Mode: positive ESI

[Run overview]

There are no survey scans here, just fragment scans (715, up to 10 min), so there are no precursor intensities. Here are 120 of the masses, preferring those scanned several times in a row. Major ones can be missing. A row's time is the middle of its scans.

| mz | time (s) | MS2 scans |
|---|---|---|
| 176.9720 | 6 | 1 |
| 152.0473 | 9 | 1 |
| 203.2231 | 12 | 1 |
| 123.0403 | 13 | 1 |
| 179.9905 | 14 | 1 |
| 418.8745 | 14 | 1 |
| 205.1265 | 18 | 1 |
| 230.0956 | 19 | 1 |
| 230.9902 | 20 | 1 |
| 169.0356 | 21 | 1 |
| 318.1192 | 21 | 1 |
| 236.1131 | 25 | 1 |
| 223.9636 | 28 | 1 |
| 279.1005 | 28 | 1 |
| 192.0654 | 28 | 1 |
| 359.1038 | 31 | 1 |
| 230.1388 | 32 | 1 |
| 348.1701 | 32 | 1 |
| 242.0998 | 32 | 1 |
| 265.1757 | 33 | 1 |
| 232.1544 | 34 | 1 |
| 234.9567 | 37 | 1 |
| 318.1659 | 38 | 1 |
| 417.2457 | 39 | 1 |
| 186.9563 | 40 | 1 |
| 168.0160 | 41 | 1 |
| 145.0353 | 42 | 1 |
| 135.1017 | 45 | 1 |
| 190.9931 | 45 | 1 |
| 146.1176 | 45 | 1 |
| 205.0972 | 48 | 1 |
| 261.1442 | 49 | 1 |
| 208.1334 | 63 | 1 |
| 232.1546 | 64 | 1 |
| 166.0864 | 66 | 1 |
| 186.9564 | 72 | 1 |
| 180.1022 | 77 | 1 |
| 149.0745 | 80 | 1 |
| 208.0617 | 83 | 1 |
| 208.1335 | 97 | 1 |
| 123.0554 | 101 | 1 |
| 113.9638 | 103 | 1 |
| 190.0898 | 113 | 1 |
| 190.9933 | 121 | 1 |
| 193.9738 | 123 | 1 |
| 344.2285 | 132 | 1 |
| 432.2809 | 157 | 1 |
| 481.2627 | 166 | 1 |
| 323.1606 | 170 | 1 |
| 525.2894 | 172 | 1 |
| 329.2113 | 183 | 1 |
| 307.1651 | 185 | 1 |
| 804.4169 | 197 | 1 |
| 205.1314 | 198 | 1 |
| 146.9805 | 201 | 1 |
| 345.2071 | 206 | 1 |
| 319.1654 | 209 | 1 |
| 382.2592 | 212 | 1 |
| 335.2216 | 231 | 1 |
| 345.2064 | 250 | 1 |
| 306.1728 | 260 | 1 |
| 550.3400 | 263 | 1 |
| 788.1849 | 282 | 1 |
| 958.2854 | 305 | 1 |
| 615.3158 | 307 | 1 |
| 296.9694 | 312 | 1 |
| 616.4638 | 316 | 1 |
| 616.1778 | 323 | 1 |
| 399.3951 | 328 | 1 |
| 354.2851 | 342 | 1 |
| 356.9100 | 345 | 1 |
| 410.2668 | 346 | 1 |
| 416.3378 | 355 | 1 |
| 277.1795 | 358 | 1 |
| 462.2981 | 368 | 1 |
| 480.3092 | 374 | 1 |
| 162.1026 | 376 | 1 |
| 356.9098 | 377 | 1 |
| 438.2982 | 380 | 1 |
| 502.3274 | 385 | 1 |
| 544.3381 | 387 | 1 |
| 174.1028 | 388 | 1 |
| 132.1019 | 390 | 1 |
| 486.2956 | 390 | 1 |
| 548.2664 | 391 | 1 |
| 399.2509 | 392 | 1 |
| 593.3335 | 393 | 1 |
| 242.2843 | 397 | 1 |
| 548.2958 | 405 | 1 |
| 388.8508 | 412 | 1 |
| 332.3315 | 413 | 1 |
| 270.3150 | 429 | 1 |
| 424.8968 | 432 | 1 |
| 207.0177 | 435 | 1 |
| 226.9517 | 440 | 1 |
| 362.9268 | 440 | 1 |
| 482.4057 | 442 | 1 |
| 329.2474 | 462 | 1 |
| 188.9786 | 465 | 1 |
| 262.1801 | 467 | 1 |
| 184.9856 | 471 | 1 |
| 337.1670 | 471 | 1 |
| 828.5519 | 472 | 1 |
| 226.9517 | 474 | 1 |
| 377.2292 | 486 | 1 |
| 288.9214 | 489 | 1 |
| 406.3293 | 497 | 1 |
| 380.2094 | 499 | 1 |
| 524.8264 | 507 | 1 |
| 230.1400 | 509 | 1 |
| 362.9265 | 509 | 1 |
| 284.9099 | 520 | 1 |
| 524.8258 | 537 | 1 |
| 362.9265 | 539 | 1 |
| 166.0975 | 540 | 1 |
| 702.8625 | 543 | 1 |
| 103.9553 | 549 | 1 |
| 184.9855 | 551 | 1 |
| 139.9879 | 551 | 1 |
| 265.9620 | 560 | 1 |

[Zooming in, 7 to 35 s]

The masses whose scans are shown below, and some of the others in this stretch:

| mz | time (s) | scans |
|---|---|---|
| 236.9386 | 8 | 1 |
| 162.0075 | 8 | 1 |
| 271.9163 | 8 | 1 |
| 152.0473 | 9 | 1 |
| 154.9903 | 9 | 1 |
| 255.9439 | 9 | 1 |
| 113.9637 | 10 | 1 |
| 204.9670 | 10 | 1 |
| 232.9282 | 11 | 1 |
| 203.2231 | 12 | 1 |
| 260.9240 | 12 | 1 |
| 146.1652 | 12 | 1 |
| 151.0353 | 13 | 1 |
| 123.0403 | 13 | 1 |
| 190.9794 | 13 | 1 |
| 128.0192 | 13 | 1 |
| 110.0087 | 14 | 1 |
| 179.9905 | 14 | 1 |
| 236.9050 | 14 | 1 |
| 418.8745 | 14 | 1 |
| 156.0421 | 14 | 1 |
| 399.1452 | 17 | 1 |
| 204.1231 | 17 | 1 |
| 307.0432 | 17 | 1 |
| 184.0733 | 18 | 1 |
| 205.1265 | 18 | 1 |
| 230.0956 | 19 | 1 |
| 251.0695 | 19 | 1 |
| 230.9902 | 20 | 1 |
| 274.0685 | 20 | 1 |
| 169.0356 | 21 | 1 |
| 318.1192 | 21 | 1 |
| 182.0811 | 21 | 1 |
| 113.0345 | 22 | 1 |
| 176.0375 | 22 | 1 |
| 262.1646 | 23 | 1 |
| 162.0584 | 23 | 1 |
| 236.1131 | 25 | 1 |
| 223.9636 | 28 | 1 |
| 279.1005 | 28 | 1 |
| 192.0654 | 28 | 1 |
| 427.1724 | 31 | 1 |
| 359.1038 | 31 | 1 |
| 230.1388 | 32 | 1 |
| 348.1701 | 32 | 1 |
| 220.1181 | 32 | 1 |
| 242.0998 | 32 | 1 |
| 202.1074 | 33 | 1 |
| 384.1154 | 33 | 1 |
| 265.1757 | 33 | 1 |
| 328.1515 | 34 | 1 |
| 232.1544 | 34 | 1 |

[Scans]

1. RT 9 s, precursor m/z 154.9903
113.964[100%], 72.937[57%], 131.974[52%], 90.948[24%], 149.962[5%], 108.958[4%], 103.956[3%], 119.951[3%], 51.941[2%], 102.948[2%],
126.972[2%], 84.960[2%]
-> Likely inorganic or metal-containing ion. Estimated probability 0.80.

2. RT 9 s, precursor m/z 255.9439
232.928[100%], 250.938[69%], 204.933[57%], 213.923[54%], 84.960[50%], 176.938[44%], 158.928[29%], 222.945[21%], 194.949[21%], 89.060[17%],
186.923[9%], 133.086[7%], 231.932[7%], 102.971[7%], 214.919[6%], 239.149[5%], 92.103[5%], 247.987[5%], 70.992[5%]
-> Likely inorganic or metal-containing ion. Estimated probability 0.80.

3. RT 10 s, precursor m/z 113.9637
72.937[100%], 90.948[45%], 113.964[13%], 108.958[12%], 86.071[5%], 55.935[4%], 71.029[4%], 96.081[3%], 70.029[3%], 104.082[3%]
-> Likely iron adduct ion: FeC2H4NO+. Estimated probability 0.97.

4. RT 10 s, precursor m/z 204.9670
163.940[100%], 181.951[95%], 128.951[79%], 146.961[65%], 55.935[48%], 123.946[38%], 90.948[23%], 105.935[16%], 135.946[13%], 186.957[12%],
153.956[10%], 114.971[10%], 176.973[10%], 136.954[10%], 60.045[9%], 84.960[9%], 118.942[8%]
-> Likely inorganic or metal-containing ion. Estimated probability 0.80.

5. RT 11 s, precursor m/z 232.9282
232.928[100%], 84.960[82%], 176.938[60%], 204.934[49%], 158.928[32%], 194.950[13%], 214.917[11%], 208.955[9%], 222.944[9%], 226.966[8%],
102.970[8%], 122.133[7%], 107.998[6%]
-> Likely inorganic or metal-containing ion. Estimated probability 0.80.

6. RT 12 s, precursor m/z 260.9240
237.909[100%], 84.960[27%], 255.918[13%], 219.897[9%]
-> Likely inorganic or metal-containing ion. Estimated probability 0.80.

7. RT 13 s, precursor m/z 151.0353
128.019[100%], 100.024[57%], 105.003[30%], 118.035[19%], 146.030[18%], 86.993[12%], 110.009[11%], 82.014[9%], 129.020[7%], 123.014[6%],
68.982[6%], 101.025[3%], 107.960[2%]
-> Likely magnesium adduct ion: MgC5H7N2O2+. Estimated probability 0.79.

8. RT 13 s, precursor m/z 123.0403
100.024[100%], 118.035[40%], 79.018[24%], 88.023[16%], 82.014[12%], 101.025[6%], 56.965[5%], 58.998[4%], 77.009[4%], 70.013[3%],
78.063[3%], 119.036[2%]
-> Likely magnesium adduct ion: MgC4H7N2O+. This scan alone may not settle the call. Estimated probability 0.85.

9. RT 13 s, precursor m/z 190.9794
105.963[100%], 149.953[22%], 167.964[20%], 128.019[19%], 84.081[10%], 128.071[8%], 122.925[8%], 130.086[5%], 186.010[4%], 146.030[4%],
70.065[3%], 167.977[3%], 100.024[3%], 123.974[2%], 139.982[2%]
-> Likely inorganic or metal-containing ion. Estimated probability 0.80.

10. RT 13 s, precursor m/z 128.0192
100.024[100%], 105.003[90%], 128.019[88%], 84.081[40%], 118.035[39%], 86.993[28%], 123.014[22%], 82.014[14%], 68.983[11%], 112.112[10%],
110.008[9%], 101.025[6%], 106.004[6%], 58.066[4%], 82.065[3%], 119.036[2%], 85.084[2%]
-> Likely magnesium adduct ion: MgC3H6NO3+. Estimated probability 0.73.

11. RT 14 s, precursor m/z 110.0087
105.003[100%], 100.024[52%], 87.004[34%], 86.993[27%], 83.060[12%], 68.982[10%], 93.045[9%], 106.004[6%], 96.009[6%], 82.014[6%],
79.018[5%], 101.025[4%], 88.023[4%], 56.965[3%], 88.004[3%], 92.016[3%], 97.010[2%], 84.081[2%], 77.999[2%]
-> Likely magnesium adduct ion: MgC3H4NO2+. Estimated probability 0.88.

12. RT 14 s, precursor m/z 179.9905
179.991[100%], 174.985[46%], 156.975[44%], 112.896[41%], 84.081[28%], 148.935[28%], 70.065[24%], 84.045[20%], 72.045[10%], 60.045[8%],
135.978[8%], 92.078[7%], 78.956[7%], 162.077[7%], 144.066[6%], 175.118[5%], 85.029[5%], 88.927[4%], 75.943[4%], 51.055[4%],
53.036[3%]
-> Likely inorganic or metal-containing ion. This scan alone may not settle the call. Estimated probability 0.78.

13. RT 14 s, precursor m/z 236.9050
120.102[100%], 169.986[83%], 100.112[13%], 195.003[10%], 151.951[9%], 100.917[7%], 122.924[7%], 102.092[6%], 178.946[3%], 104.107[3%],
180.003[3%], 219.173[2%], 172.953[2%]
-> Unassigned.

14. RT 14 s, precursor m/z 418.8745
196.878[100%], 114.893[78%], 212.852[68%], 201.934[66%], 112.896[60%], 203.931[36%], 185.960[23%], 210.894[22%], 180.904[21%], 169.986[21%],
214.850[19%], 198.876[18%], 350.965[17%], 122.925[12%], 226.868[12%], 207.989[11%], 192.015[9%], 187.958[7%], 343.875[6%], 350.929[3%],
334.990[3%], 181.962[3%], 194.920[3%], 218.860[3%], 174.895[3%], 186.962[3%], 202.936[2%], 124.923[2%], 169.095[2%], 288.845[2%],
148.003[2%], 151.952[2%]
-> Likely inorganic or metal-containing ion. Estimated probability 0.80.

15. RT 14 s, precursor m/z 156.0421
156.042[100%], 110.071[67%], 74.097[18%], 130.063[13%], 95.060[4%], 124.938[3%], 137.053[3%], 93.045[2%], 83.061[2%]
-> Likely inorganic or metal-containing ion. This scan alone may not settle the call. Estimated probability 0.78.

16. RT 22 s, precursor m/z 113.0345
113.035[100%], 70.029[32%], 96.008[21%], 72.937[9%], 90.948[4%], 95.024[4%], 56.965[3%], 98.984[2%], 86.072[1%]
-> Uracil, C4H4N2O2, [M+H]+, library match (level 2). SMILES O=c1cc[nH]c(=O)[nH]1. Class: Diazines.
Fragment ions: 70.029 C3H4NO+; 95.024 C4H3N2O+; 96.008 C4H2NO2+; 113.035 precursor

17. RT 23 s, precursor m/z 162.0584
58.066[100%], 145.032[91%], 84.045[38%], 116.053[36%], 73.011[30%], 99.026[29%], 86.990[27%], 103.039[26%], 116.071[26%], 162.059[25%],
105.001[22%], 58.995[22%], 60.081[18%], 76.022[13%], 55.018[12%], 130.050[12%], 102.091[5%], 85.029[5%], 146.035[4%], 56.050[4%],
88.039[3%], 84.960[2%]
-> Ion C6H12NO2S+, likely [M+H]+ of C6H11NO2S; structure open. Estimated probability 0.87. Likely class: Carboxylic acids and derivatives.
Fragment ions: 55.018 C3H3O+; 58.066 C3H8N+; 58.995 C2H3S+; 60.081 C3H10N+; 73.011 C3H5S+; 76.022 C2H6NS+; 84.045 C4H6NO+; 85.029 C4H5O2+; 86.990 C3H3OS+; 99.026 C5H7S+; 102.091 C5H12NO+; 105.001 C3H5O2S+; 116.053 C5H10NS+; 116.071 C5H10NO2+; 145.032 C6H9O2S+; 162.059 precursor
Structure candidates for C6H11NO2S [M+H]+, most likely first: CC1(C)NC(C(=O)O)CS1: 0.13; 2-ethyl-1,3-thiazolidine-4-carboxylic acid, CCC1NC(C(=O)O)CS1: 0.12; something else: 0.75

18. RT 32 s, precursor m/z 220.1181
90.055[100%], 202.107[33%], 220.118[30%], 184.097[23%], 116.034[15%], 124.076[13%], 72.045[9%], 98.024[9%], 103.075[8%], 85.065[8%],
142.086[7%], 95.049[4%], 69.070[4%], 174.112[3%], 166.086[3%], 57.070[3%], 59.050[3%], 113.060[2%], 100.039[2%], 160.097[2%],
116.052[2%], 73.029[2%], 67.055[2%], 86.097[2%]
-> Putatively pantothenic acid (C9H17NO5, [M+H]+): CC(C)(CO)C(O)C(=O)NCCC(=O)O.
Fragment ions: 57.070 C4H9+; 59.050 C3H7O+; 67.055 C5H7+; 69.070 C5H9+; 72.045 C3H6NO+; 73.029 C3H5O2+; 85.065 C5H9O+; 86.097 C5H12N+; 90.055 C3H8NO2+; 95.049 C6H7O+; 98.024 C4H4NO2+; 100.039 C4H6NO2+; 103.075 C5H11O2+ (piece *C(O)C(C)(C)CO); 113.060 C6H9O2+; 116.034 C4H6NO3+ (piece *C(=O)NCCC(=O)O); 124.076 C7H10NO+; 142.086 C7H12NO2+; 160.097 C7H14NO3+ (piece *CNC(=O)C(O)C(C)(C)CO); 166.086 C9H12NO2+; 174.112 C8H16NO3+; 184.097 C9H14NO3+; 202.107 C9H16NO4+; 220.118 precursor

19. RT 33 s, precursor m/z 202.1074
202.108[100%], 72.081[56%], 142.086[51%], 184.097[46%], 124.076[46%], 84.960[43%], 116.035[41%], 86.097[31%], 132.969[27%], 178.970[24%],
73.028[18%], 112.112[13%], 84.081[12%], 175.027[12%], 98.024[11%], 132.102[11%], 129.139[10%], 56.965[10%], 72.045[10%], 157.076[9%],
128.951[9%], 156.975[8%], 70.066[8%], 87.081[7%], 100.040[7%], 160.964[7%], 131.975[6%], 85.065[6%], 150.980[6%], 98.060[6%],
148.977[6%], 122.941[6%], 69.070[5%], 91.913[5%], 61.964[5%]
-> Appears at about the same time as scan 18, and the two masses fit one molecule, C9H17NO5, as [M+H]+ there and [M+H-H2O]+ here. That would make the ion C9H16NO4+.
Fragment ions: 69.070 C5H9+; 70.066 C4H8N+; 72.045 C3H6NO+; 72.081 C4H10N+; 73.028 C3H5O2+; 84.081 C5H10N+; 85.065 C5H9O+; 86.097 C5H12N+; 87.081 C5H11O+; 98.024 C4H4NO2+; 98.060 C5H8NO+; 100.040 C4H6NO2+; 112.112 C7H14N+; 116.035 C4H6NO3+; 124.076 C7H10NO+; 132.102 C6H14NO2+; 142.086 C7H12NO2+; 184.097 C9H14NO3+; 202.108 precursor

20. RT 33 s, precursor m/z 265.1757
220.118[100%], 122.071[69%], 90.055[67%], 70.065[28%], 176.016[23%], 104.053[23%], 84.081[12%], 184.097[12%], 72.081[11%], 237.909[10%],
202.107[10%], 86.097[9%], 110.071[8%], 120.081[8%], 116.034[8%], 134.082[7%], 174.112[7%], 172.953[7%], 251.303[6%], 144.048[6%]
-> Ion C11H25N2O5+, likely [M+NH4]+ of C11H21NO5; structure open. Estimated probability 0.93.
Fragment ions: 70.065 C4H8N+; 72.081 C4H10N+; 84.081 C5H10N+; 86.097 C5H12N+; 90.055 C3H8NO2+; 116.034 C4H6NO3+; 120.081 C8H10N+; 134.082 C5H12NO3+; 174.112 C8H16NO3+; 184.097 C9H14NO3+; 202.107 C9H16NO4+; 220.118 C9H18NO5+

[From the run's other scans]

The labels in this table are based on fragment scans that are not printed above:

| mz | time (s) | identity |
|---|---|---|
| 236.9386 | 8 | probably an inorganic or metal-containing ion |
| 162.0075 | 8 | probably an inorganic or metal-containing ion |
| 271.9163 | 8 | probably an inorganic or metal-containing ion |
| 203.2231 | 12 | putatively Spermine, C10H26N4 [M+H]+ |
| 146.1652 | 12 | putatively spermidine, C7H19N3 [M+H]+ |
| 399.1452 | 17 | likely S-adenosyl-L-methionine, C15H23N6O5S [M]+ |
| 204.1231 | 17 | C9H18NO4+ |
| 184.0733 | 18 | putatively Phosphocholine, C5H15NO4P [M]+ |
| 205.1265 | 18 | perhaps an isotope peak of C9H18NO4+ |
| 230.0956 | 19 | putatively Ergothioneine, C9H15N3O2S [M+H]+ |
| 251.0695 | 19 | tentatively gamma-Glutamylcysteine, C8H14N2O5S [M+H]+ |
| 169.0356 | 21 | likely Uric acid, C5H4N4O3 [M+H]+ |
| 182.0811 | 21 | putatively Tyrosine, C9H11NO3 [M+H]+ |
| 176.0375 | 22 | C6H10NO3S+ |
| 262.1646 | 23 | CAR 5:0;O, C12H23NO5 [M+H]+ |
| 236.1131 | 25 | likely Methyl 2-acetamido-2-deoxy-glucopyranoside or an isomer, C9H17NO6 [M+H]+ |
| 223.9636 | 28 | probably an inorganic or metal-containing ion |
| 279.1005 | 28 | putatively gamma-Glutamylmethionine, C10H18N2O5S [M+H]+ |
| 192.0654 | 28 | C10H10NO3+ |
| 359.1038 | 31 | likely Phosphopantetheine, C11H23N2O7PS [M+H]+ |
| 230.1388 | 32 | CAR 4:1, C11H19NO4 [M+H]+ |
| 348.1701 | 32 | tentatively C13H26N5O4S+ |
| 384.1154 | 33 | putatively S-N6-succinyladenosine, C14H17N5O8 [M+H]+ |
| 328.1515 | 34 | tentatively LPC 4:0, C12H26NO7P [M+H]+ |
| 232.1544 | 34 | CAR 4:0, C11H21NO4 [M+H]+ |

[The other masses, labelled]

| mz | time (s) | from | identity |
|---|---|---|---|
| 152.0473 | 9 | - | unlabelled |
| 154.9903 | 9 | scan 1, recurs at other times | probably an inorganic or metal-containing ion (perhaps background, or a peak's tail) |
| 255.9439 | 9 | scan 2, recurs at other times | probably an inorganic or metal-containing ion (perhaps background, or a peak's tail) |
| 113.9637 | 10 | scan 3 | probably an iron adduct ion |
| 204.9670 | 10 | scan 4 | probably an inorganic or metal-containing ion |
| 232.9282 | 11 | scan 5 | probably an inorganic or metal-containing ion |
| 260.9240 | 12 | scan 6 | probably an inorganic or metal-containing ion |
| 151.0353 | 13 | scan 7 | probably a magnesium adduct ion |
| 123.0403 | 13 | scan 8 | probably a magnesium adduct ion |
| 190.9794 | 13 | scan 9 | probably an inorganic or metal-containing ion |
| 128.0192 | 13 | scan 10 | probably a magnesium adduct ion |
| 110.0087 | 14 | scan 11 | probably a magnesium adduct ion |
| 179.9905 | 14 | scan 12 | probably an inorganic or metal-containing ion |
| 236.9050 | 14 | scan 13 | unlabelled |
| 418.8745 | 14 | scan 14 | probably an inorganic or metal-containing ion |
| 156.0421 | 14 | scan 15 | probably an inorganic or metal-containing ion |
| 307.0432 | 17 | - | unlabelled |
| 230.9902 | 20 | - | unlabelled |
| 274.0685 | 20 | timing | probably [M+K]+ of the molecule that gives 236.1131 (likely Methyl 2-acetamido-2-deoxy-glucopyranoside or an isomer) |
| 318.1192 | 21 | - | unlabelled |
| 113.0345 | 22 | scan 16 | putatively Uracil, C4H4N2O2 [M+H]+ |
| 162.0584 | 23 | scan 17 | probably C6H11NO2S [M+H]+ |
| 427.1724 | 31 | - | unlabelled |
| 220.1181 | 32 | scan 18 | putatively pantothenic acid, C9H17NO5 [M+H]+ |
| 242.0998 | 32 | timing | probably [M+Na]+ of the molecule that gives 220.1181 (putatively pantothenic acid) |
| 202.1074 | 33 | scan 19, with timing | probably [M+H-H2O]+ of the molecule that gives 220.1181 (putatively pantothenic acid) |
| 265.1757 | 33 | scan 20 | probably C11H21NO5 [M+NH4]+ |

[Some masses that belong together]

- At 25 s, 2 masses probably come from one molecule, likely Methyl 2-acetamido-2-deoxy-glucopyranoside or an isomer (C9H17NO6): 236.1131 [M+H]+ and 274.0685 [M+K]+.
- At 32 s, 3 masses probably come from one molecule, putatively pantothenic acid (C9H17NO5): 220.1181 [M+H]+, 242.0998 [M+Na]+ and 202.1074 [M+H-H2O]+.